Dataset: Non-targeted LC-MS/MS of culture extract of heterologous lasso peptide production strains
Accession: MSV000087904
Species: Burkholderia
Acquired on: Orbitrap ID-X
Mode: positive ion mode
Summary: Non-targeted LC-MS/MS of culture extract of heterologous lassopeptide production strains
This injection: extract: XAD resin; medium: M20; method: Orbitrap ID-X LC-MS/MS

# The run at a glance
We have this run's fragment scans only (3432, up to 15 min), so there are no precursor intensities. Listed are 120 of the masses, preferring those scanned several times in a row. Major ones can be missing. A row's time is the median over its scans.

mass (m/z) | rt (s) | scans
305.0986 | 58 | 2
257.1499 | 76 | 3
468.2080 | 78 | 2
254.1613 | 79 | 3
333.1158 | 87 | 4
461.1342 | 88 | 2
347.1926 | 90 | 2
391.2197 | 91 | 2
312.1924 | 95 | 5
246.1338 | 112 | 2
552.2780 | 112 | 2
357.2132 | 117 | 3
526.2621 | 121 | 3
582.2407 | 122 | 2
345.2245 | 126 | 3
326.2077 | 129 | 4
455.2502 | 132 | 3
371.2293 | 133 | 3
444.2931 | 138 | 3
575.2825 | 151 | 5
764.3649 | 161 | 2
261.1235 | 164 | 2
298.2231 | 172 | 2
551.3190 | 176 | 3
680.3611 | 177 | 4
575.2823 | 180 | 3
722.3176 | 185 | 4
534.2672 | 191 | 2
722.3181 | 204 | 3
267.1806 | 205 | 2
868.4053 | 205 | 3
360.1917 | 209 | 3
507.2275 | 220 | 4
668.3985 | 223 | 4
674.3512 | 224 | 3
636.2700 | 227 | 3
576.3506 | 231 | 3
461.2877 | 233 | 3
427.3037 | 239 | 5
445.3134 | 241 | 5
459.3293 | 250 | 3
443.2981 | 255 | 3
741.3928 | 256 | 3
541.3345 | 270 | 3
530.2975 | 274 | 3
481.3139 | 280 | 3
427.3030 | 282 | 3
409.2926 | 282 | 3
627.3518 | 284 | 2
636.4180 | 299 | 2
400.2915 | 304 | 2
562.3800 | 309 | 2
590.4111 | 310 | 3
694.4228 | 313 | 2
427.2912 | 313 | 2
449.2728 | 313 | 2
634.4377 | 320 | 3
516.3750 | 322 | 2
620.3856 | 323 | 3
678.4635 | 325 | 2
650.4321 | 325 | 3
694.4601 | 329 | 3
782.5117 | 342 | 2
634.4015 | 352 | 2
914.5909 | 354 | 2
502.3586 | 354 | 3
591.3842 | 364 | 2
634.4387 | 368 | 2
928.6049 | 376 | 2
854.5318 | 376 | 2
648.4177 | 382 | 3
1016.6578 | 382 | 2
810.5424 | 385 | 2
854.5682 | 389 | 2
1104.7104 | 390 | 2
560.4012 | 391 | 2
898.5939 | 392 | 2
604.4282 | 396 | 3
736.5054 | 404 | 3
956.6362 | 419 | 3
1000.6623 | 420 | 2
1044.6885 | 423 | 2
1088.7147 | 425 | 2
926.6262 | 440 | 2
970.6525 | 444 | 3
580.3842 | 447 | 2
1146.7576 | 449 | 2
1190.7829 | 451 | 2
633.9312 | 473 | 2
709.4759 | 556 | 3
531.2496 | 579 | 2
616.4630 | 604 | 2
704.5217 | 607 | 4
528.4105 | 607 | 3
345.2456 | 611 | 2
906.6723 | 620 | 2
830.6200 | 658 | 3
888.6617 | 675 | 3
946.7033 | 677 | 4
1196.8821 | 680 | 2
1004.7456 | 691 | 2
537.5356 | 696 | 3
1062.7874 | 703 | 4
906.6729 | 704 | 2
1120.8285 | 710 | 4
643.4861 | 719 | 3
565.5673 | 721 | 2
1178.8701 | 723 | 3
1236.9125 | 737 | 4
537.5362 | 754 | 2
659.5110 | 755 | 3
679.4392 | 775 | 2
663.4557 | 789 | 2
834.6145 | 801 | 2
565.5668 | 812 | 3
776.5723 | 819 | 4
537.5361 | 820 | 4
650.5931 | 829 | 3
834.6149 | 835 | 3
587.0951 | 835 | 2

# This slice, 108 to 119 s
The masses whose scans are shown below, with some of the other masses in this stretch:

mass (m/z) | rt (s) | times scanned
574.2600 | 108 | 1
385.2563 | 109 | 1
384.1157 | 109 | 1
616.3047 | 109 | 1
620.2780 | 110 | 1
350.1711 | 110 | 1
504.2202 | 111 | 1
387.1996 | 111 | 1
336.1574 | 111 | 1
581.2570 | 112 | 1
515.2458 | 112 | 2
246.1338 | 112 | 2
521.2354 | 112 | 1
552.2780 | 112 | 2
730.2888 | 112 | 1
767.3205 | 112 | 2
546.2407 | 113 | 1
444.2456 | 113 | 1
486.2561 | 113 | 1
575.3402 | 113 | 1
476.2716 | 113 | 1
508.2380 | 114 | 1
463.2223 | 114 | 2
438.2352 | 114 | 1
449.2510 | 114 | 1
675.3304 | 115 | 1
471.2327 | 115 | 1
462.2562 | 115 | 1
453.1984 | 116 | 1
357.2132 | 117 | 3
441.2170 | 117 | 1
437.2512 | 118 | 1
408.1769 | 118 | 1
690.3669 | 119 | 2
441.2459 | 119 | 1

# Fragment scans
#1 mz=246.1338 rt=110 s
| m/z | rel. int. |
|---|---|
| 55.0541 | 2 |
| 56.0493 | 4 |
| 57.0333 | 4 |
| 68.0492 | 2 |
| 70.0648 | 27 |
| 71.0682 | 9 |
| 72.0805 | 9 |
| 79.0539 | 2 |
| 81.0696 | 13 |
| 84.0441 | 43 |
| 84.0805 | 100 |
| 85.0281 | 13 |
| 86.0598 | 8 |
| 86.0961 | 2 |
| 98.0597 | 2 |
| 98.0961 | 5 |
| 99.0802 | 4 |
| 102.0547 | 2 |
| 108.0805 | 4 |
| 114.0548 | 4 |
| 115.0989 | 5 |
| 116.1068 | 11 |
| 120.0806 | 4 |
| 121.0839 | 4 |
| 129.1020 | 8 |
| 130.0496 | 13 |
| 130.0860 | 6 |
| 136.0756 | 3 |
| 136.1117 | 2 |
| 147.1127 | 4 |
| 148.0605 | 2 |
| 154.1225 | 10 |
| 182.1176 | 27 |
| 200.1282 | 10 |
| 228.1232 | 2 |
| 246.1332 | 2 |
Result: Likely formula C11H19NO5 ([M+H]+, ion C11H20NO5+).
Annotated peaks: 246.1332: C11H20NO5+ precursor; 200.1282: C10H18NO3+ loss of CH2O2; 182.1176: C10H16NO2+ loss of CH2O2 + H2O; 154.1225: C9H16NO+ loss of C2H4O4; 130.0860: C6H12NO2+; 130.0496: C5H8NO3+; 120.0806: C8H10N+; 116.1068: C6H14NO+; 114.0548: C5H8NO2+; 108.0805: C7H10N+; 98.0961: C6H12N+; 86.0598: C4H8NO+; 85.0281: C4H5O2+; 84.0805: C5H10N+; 84.0441: C4H6NO+; 81.0696: C6H9+; 72.0805: C4H10N+; 70.0648: C4H8N+; 57.0333: C3H5O+; 56.0493: C3H6N+

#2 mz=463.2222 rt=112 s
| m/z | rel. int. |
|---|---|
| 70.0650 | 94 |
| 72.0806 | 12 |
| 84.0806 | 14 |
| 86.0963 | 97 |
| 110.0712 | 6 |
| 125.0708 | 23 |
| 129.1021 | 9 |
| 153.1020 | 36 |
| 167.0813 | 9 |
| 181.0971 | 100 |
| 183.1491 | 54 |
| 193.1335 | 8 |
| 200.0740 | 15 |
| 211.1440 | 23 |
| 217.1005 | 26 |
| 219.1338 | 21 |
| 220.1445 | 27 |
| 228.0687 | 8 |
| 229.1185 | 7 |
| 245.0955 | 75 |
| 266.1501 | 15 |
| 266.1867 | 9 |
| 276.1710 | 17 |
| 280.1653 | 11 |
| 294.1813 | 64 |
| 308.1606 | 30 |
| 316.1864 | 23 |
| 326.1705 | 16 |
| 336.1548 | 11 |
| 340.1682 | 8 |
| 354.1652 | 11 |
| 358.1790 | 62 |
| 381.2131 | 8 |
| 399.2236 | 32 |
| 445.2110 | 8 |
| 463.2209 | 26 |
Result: Likely formula C19H34N4O7S ([M+H]+, ion C19H35N4O7S+). Likely class: Polypeptides.
Chance of each structure for C19H34N4O7S [M+H]+: CCC(C)C(NC(=O)C1CCCN1C(=O)C(N)CCS(C)=O)C(=O)NC(CO)C(=O)O (in silico) (16%); other (84%)
Annotated peaks: 463.2209: C19H35N4O7S+ precursor; 445.2110: C19H33N4O6S+ loss of H2O; 399.2236: C18H31N4O6+ loss of CH4OS; 381.2131: C18H29N4O5+; 358.1790: C16H28N3O4S+; 354.1652: C16H24N3O6+; 340.1682: C16H26N3O3S+; 336.1548: C16H22N3O5+; 326.1705: C15H24N3O5+; 316.1864: C14H26N3O5+; 308.1606: C15H22N3O4+; 294.1813: C15H24N3O3+; 280.1653: C14H22N3O3+; 276.1710: C15H22N3O2+; 266.1867: C14H24N3O2+; 266.1501: C13H20N3O3+; 229.1185: C10H17N2O4+; 228.0687: C10H14NO3S+; 220.1445: C12H18N3O+; 219.1338: C9H19N2O4+; 211.1440: C11H19N2O2+; 200.0740: C9H14NO2S+; 193.1335: C11H17N2O+; 183.1491: C10H19N2O+; 181.0971: C9H13N2O2+; 167.0813: C8H11N2O2+; 153.1020: C8H13N2O+; 129.1021: C6H13N2O+; 125.0708: C6H9N2O+; 110.0712: C5H8N3+; 86.0963: C5H12N+; 84.0806: C5H10N+; 72.0806: C4H10N+; 70.0650: C4H8N+

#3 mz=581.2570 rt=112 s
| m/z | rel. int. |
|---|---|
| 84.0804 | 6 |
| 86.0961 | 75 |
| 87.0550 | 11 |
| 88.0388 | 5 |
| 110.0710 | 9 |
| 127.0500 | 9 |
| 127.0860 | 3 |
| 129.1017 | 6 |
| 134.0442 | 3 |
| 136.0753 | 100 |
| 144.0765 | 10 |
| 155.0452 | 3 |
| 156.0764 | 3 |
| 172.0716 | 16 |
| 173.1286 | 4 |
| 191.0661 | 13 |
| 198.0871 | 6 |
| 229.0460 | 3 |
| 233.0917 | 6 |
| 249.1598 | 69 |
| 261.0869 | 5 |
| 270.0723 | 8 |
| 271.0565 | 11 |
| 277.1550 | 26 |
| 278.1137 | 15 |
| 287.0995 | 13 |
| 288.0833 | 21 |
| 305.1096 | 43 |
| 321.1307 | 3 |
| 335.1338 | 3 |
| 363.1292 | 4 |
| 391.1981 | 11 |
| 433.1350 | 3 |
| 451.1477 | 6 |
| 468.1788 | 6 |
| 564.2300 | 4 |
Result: Likely formula C25H36N6O10 ([M+H]+, ion C25H37N6O10+). Likely class: Polypeptides.
Chance of each structure for C25H36N6O10 [M+H]+: CCC(C)C(N)C(=O)NC(Cc1ccc(O)cc1)C(=O)NC(CC(N)=O)C(=O)NCC(=O)NC(CC(=O)O)C(=O)O (in silico) (13%); other (87%)
Annotated peaks: 564.2300: C25H34N5O10+ loss of NH3; 391.1981: C19H27N4O5+; 305.1096: C10H17N4O7+; 288.0833: C10H14N3O7+; 287.0995: C10H15N4O6+; 278.1137: C13H16N3O4+; 277.1550: C15H21N2O3+; 270.0723: C10H12N3O6+; 261.0869: C13H13N2O4+; 249.1598: C14H21N2O2+; 233.0917: C12H13N2O3+; 198.0871: C8H12N3O3+; 191.0661: C6H11N2O5+; 172.0716: C6H10N3O3+; 144.0765: C5H10N3O2+; 136.0753: C8H10NO+; 129.1017: C6H13N2O+; 127.0500: C5H7N2O2+; 110.0710: C5H8N3+; 88.0388: C3H6NO2+; 87.0550: C3H7N2O+; 86.0961: C5H12N+; 84.0804: C5H10N+

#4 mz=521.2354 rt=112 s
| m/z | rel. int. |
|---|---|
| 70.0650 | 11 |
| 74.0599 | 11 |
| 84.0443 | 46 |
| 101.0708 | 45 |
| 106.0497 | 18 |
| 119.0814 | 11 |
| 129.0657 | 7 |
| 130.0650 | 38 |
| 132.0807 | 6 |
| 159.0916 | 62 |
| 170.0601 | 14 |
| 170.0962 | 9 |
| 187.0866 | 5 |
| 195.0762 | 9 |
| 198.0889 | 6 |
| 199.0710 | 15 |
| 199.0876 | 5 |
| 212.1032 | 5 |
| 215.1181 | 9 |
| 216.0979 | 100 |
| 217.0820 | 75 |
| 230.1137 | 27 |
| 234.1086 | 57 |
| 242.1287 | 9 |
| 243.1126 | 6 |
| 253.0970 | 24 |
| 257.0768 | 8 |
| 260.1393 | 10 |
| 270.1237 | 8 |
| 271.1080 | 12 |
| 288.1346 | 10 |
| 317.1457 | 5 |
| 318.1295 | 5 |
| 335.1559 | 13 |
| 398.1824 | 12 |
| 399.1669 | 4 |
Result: Ion formula probably C23H33N6O8+. Likely class: Polypeptides.
Chance of each structure for C23H32N6O8 [M+H]+: CC(N)C(=O)NCC(=O)NC(C(=O)NC(Cc1c[nH]c2ccccc12)C(=O)NC(CO)C(=O)O)C(C)O (7%); CC(O)C(NC(=O)C(N)Cc1c[nH]c2ccccc12)C(=O)NC(CCC(N)=O)C(=O)NC(CO)C(=O)O (in silico) (5%); other (88%)
Annotated peaks: 399.1669: C20H23N4O5+; 335.1559: C12H23N4O7+; 318.1295: C12H20N3O7+; 317.1457: C12H21N4O6+; 288.1346: C15H18N3O3+; 271.1080: C15H15N2O3+; 270.1237: C15H16N3O2+; 260.1393: C14H18N3O2+; 257.0768: C10H13N2O6+; 253.0970: C15H13N2O2+; 243.1126: C14H15N2O2+; 242.1287: C14H16N3O+; 234.1086: C8H16N3O5+; 230.1137: C9H16N3O4+; 217.0820: C8H13N2O5+; 216.0979: C8H14N3O4+; 215.1181: C13H15N2O+; 212.1032: C9H14N3O3+; 199.0710: C8H11N2O4+; 195.0762: C9H11N2O3+; 187.0866: C11H11N2O+; 170.0962: C12H12N+; 170.0601: C11H8NO+; 159.0916: C10H11N2+; 132.0807: C9H10N+; 130.0650: C9H8N+; 129.0657: C5H9N2O2+; 119.0814: C4H11N2O2+; 106.0497: C3H8NO3+; 101.0708: C4H9N2O+; 84.0443: C4H6NO+; 74.0599: C3H8NO+; 70.0650: C4H8N+

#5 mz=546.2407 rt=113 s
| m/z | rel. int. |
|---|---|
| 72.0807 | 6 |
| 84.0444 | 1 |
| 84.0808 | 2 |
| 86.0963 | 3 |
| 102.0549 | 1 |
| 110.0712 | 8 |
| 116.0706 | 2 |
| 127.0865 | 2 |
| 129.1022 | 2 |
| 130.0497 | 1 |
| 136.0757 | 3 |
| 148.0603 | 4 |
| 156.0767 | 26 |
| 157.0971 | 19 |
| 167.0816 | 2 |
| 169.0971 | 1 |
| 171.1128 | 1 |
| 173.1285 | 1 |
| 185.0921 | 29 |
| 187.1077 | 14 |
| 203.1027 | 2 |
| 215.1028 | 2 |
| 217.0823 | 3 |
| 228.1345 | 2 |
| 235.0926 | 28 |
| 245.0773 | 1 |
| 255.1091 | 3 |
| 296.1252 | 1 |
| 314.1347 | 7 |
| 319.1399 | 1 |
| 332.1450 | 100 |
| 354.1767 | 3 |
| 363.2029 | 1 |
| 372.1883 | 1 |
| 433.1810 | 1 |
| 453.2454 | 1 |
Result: Likely formula C22H35N5O11 ([M+H]+, ion C22H36N5O11+). Likely class: Polypeptides.
Chance of each structure for C22H35N5O11 [M+H]+: CC(C)C(NC(=O)C(N)CC(=O)O)C(=O)N1CCCC1C(=O)NC(CO)C(=O)NC(CCC(=O)O)C(=O)O (in silico) (22%); other (78%)
Annotated peaks: 332.1450: C13H22N3O7+; 314.1347: C13H20N3O6+; 235.0926: C8H15N2O6+; 187.1077: C8H15N2O3+; 185.0921: C8H13N2O3+; 157.0971: C7H13N2O2+; 156.0767: C6H10N3O2+; 148.0603: C5H10NO4+; 110.0712: C5H8N3+; 72.0807: C4H10N+

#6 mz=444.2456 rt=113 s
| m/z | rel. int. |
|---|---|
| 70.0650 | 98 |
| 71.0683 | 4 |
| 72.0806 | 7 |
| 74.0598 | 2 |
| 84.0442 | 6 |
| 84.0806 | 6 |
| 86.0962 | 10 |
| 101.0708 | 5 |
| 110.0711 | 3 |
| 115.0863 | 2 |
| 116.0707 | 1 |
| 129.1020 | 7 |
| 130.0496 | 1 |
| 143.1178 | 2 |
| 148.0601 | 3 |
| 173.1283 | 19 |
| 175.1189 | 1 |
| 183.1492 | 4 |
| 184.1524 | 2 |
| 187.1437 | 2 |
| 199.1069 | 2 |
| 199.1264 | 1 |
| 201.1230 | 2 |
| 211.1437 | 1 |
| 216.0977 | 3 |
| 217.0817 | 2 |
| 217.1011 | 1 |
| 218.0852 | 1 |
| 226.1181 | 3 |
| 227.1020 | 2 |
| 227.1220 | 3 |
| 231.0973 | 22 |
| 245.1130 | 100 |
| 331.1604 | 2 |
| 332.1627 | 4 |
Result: Ion formula probably C19H34N5O7+.
Annotated peaks: 245.1130: C10H17N2O5+; 231.0973: C9H15N2O5+; 173.1283: C8H17N2O2+; 129.1020: C6H13N2O+; 101.0708: C4H9N2O+; 86.0962: C5H12N+; 84.0806: C5H10N+; 84.0442: C4H6NO+; 72.0806: C4H10N+; 70.0650: C4H8N+

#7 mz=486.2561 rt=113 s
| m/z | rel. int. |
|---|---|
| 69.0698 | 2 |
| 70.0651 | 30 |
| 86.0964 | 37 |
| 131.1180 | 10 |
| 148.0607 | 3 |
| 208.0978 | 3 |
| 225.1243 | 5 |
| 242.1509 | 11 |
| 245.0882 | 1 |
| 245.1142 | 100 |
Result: Ion formula C21H36N5O8+; adduct and structure open.
Annotated peaks: 245.1142: C10H17N2O5+; 225.1243: C11H17N2O3+; 131.1180: C6H15N2O+; 86.0964: C5H12N+; 70.0651: C4H8N+

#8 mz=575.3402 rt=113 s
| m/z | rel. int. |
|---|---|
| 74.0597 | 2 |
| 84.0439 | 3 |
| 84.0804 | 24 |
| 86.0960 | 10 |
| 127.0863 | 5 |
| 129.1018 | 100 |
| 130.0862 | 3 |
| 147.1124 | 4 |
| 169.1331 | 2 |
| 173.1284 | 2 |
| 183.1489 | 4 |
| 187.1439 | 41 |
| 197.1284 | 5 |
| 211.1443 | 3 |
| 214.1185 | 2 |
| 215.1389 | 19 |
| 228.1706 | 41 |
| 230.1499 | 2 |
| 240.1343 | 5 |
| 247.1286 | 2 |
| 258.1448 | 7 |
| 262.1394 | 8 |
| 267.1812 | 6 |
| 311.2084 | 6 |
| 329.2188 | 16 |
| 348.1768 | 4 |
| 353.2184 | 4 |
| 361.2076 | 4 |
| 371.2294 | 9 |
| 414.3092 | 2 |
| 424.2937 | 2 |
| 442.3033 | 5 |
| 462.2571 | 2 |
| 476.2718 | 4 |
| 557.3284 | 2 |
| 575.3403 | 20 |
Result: Tentatively CC(C)CC(N)C(=O)NC(C(=O)NC(CCCCN)C(=O)NC(C(=O)NC(CC(=O)O)C(=O)O)C(C)C)C(C)O or a related isomer (C25H46N6O9, [M+H]+).
Annotated peaks: 575.3403: C25H47N6O9+ precursor; 442.3033: C21H40N5O5+; 371.2294: C17H31N4O5+; 348.1768: C14H26N3O7+; 329.2188: C15H29N4O4+; 311.2084: C15H27N4O3+; 262.1394: C10H20N3O5+; 258.1448: C11H20N3O4+; 240.1343: C11H18N3O3+; 228.1706: C11H22N3O2+; 215.1389: C10H19N2O3+; 197.1284: C10H17N2O2+; 187.1439: C9H19N2O2+; 147.1124: C6H15N2O2+; 129.1018: C6H13N2O+; 127.0863: C6H11N2O+; 86.0960: C5H12N+; 84.0804: C5H10N+

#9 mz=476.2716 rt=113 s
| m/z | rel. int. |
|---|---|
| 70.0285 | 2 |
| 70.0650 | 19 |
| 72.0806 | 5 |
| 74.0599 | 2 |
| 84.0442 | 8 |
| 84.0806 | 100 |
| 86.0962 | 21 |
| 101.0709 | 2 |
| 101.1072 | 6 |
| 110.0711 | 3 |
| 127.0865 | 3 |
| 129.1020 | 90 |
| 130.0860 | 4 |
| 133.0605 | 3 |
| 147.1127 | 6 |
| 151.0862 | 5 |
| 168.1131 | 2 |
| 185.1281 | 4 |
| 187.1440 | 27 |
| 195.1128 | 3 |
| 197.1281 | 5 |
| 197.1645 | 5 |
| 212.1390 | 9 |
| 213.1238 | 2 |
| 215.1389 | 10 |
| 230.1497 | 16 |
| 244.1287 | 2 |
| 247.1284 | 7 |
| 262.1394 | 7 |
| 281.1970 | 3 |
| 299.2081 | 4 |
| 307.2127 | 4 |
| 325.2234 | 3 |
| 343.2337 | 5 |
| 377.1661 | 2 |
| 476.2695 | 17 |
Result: Likely formula C20H37N5O8 ([M+H]+, ion C20H38N5O8+).
Annotated peaks: 476.2695: C20H38N5O8+ precursor; 343.2337: C16H31N4O4+; 262.1394: C10H20N3O5+; 247.1284: C10H19N2O5+; 230.1497: C10H20N3O3+; 215.1389: C10H19N2O3+; 212.1390: C10H18N3O2+; 197.1645: C11H21N2O+; 197.1281: C10H17N2O2+; 187.1440: C9H19N2O2+; 151.0862: C8H11N2O+; 147.1127: C6H15N2O2+; 129.1020: C6H13N2O+; 101.1072: C5H13N2+; 86.0962: C5H12N+; 84.0806: C5H10N+; 84.0442: C4H6NO+; 72.0806: C4H10N+; 70.0650: C4H8N+

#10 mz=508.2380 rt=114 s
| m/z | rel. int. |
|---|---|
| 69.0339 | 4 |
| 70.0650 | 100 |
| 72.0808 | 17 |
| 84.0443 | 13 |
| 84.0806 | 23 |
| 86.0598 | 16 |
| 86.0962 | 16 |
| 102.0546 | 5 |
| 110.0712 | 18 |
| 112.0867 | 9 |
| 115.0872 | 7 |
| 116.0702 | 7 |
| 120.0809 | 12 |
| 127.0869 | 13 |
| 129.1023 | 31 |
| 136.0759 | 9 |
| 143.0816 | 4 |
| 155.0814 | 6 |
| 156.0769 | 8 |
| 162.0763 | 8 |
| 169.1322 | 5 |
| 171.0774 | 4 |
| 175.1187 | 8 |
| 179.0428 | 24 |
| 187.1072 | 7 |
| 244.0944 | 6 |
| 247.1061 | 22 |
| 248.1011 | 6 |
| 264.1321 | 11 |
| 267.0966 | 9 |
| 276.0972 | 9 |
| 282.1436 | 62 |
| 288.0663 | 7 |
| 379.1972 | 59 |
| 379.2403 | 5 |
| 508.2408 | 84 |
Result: By mass alone: 156.0769 C6H10N3O2+, 155.0814 C7H11N2O2+, 136.0759 C8H10NO+, 129.1023 C6H13N2O+, 127.0869 C6H11N2O+, 120.0809 C8H10N+, 116.0702 C5H10NO2+, 115.0872 C5H11N2O+, 112.0867 C5H10N3+, 110.0712 C5H8N3+, 86.0962 C5H12N+, 86.0598 C4H8NO+, 84.0806 C5H10N+, 84.0443 C4H6NO+, 72.0808 C4H10N+, 70.0650 C4H8N+.

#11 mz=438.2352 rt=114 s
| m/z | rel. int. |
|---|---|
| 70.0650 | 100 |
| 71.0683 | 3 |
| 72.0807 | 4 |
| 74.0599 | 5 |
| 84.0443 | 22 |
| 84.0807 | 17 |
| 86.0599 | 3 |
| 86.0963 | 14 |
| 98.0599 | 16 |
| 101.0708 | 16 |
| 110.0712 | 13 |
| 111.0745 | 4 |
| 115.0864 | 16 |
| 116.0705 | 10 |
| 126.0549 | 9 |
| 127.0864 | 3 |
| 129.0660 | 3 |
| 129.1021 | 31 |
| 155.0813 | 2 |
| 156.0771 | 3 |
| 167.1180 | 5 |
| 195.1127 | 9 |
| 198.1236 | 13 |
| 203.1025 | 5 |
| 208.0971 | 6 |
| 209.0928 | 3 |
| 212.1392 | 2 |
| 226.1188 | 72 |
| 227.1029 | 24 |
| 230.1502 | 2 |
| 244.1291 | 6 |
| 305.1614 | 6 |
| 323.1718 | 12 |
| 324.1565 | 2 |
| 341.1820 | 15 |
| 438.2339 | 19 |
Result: Likely formula C20H31N5O6 ([M+H]+, ion C20H32N5O6+). Likely class: Polypeptides.
Chance of each structure for C20H31N5O6 [M+H]+: NC(=O)CCC(NC(=O)C1CCCN1C(=O)C1CCCN1)C(=O)N1CCCC1C(=O)O (in silico) (22%); other (78%)
Annotated peaks: 438.2339: C20H32N5O6+ precursor; 341.1820: C15H25N4O5+ loss of C5H7NO; 323.1718: C15H23N4O4+; 305.1614: C15H21N4O3+; 244.1291: C10H18N3O4+; 227.1029: C10H15N2O4+; 226.1188: C10H16N3O3+; 208.0971: C11H14NO3+; 203.1025: C8H15N2O4+; 198.1236: C9H16N3O2+; 195.1127: C10H15N2O2+; 167.1180: C9H15N2O+; 129.1021: C6H13N2O+; 126.0549: C6H8NO2+; 116.0705: C5H10NO2+; 115.0864: C5H11N2O+; 110.0712: C5H8N3+; 101.0708: C4H9N2O+; 98.0599: C5H8NO+; 86.0963: C5H12N+; 84.0807: C5H10N+; 84.0443: C4H6NO+; 74.0599: C3H8NO+; 72.0807: C4H10N+; 70.0650: C4H8N+

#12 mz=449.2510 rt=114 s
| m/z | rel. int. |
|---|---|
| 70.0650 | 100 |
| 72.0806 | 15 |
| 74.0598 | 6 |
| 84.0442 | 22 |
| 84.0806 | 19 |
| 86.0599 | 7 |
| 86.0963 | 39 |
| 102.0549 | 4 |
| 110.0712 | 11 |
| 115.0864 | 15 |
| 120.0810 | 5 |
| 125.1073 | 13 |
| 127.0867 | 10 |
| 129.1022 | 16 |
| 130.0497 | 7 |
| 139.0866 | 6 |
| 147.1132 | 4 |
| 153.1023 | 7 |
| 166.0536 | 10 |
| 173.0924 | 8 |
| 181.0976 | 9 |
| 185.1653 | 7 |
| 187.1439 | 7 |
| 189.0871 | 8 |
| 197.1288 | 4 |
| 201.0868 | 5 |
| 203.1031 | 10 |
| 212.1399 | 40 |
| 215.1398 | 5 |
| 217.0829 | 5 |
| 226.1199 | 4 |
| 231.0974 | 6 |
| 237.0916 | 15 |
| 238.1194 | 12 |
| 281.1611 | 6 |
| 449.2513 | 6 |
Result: By mass alone: 153.1023 C8H13N2O+, 139.0866 C7H11N2O+, 130.0497 C5H8NO3+, 129.1022 C6H13N2O+, 127.0867 C6H11N2O+, 125.1073 C7H13N2+, 115.0864 C5H11N2O+, 110.0712 C5H8N3+, 86.0963 C5H12N+, 86.0599 C4H8NO+, 84.0806 C5H10N+, 84.0442 C4H6NO+, 74.0598 C3H8NO+, 72.0806 C4H10N+, 70.0650 C4H8N+. Candidate ion formulas, none certain: C21H33N6O5+ 0.16.

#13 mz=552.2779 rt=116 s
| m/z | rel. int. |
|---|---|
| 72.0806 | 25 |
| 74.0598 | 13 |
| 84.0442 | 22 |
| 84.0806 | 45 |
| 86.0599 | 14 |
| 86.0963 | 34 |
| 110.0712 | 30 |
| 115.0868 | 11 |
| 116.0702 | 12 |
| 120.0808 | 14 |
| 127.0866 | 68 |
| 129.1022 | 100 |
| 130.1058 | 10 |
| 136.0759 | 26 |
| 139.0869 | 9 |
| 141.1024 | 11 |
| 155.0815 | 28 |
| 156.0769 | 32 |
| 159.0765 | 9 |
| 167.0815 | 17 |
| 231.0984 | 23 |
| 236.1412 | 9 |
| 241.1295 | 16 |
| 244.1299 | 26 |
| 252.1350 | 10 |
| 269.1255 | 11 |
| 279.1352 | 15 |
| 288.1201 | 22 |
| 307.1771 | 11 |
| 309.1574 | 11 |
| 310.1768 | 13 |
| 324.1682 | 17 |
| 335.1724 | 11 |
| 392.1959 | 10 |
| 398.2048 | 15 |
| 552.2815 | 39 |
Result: Ion formula probably C24H38N7O8+. This ion alone may not settle the call.
Annotated peaks: 552.2815: C24H38N7O8+ precursor; 307.1771: C15H23N4O3+; 252.1350: C12H18N3O3+; 241.1295: C10H17N4O3+; 167.0815: C8H11N2O2+; 159.0765: C6H11N2O3+; 156.0769: C6H10N3O2+; 155.0815: C7H11N2O2+; 141.1024: C7H13N2O+; 139.0869: C7H11N2O+; 136.0759: C8H10NO+; 129.1022: C6H13N2O+; 127.0866: C6H11N2O+; 120.0808: C8H10N+; 116.0702: C5H10NO2+; 115.0868: C5H11N2O+; 110.0712: C5H8N3+; 86.0963: C5H12N+; 86.0599: C4H8NO+; 84.0806: C5H10N+; 84.0442: C4H6NO+; 74.0598: C3H8NO+; 72.0806: C4H10N+

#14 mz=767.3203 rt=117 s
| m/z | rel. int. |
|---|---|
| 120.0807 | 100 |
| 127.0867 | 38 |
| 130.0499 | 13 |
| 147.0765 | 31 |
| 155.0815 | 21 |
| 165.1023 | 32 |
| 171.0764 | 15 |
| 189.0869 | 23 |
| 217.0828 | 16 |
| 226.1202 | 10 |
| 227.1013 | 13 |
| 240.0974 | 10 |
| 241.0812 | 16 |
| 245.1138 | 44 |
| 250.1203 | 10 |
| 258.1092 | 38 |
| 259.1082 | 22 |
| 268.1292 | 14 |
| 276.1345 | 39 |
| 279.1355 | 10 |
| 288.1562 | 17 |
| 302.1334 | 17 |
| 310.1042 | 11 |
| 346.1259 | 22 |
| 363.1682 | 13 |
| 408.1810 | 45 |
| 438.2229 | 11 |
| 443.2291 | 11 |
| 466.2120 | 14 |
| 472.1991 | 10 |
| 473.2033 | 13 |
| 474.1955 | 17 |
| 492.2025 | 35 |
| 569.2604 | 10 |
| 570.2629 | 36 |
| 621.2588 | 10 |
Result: Likely formula C32H46N8O14 ([M+H]+, ion C32H47N8O14+). A better scan would help confirm this.
Chance of each structure for C32H46N8O14 [M+H]+: NC(=O)CCC(NC(=O)C(CCC(=O)O)NC(=O)C(CCC(=O)O)NC(=O)C(CO)NC(=O)C(CCC(N)=O)NC(=O)C(N)Cc1ccccc1)C(=O)O (39%); other (61%)
Annotated peaks: 621.2588: C25H41N4O14+; 472.1991: C14H30N7O11+; 363.1682: C18H19N8O+; 279.1355: C15H15N6+; 276.1345: C14H18N3O3+; 259.1082: C14H15N2O3+; 241.0812: C10H13N2O5+; 240.0974: C10H14N3O4+; 227.1013: C8H13N5O3+•; 189.0869: C7H13N2O4+; 171.0764: C7H11N2O3+; 165.1023: C9H13N2O+; 155.0815: C7H11N2O2+; 147.0765: C5H11N2O3+; 130.0499: C5H8NO3+; 127.0867: C6H11N2O+; 120.0807: C8H10N+

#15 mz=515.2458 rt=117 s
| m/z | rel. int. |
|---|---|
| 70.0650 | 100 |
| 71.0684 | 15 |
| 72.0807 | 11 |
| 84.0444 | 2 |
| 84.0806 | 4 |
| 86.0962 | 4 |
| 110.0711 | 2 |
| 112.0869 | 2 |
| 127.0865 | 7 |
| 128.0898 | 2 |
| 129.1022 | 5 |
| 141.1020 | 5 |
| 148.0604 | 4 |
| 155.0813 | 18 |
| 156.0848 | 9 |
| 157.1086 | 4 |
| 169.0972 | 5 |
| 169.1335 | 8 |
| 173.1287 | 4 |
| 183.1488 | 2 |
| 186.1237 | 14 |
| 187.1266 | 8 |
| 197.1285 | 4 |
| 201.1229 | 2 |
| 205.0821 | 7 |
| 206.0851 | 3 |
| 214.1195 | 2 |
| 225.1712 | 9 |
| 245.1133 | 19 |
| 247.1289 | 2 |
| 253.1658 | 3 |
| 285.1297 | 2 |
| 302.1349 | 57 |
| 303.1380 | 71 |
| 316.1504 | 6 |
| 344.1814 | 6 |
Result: Likely formula C21H34N6O9 ([M+H]+, ion C21H35N6O9+). Likely class: Carboxylic acids and derivatives. A better scan would help confirm this.
Chance of each structure for C21H34N6O9 [M+H]+: CC(C)C(NC(=O)C(N)CC(N)=O)C(=O)N1CCCC1C(=O)NCC(=O)NC(CCC(=O)O)C(=O)O (in silico) (17%); other (83%)
Annotated peaks: 344.1814: C15H26N3O6+; 316.1504: C13H22N3O6+; 302.1349: C12H20N3O6+; 225.1712: C11H21N4O+; 205.0821: C7H13N2O5+; 197.1285: C10H17N2O2+; 186.1237: C8H16N3O2+; 173.1287: C8H17N2O2+; 169.1335: C9H17N2O+; 169.0972: C8H13N2O2+; 155.0813: C7H11N2O2+; 148.0604: C5H10NO4+; 141.1020: C7H13N2O+; 129.1022: C6H13N2O+; 127.0865: C6H11N2O+; 86.0962: C5H12N+; 72.0807: C4H10N+; 70.0650: C4H8N+

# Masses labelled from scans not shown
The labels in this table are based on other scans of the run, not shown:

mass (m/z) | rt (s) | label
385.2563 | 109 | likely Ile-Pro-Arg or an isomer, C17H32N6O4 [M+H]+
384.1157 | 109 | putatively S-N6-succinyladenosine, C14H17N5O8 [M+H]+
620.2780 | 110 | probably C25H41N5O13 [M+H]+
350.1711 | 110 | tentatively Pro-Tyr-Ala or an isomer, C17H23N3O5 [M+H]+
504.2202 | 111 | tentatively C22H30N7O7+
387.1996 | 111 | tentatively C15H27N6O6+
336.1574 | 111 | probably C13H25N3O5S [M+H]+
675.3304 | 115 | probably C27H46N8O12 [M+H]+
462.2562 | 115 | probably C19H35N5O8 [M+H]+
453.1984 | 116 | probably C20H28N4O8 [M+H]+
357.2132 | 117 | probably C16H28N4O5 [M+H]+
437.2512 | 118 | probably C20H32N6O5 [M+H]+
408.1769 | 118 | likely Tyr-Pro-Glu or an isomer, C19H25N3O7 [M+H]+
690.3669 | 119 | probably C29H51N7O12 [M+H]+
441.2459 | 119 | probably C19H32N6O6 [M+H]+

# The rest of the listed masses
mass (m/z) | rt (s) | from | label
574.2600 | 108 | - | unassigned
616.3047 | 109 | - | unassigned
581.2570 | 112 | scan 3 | probably C25H36N6O10 [M+H]+
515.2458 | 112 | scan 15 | probably C21H34N6O9 [M+H]+
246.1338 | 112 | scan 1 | probably C11H19NO5 [M+H]+
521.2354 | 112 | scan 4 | tentatively C23H33N6O8+
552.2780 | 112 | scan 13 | tentatively C24H38N7O8+
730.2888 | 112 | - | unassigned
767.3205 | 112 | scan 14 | probably C32H46N8O14 [M+H]+
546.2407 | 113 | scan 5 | probably C22H35N5O11 [M+H]+
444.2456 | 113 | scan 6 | tentatively C19H34N5O7+
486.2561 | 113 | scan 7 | C21H36N5O8+
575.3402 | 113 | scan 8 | tentatively CC(C)CC(N)C(=O)NC(C(=O)NC(CCCCN)C(=O)NC(C(=O)NC(CC(=O)O)C(=O)O)C(C)C)C(C)O or an isomer, C25H46N6O9 [M+H]+
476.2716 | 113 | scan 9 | probably C20H37N5O8 [M+H]+
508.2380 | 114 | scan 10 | unassigned
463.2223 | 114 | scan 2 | probably C19H34N4O7S [M+H]+
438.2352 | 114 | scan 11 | probably C20H31N5O6 [M+H]+
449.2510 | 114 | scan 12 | unassigned
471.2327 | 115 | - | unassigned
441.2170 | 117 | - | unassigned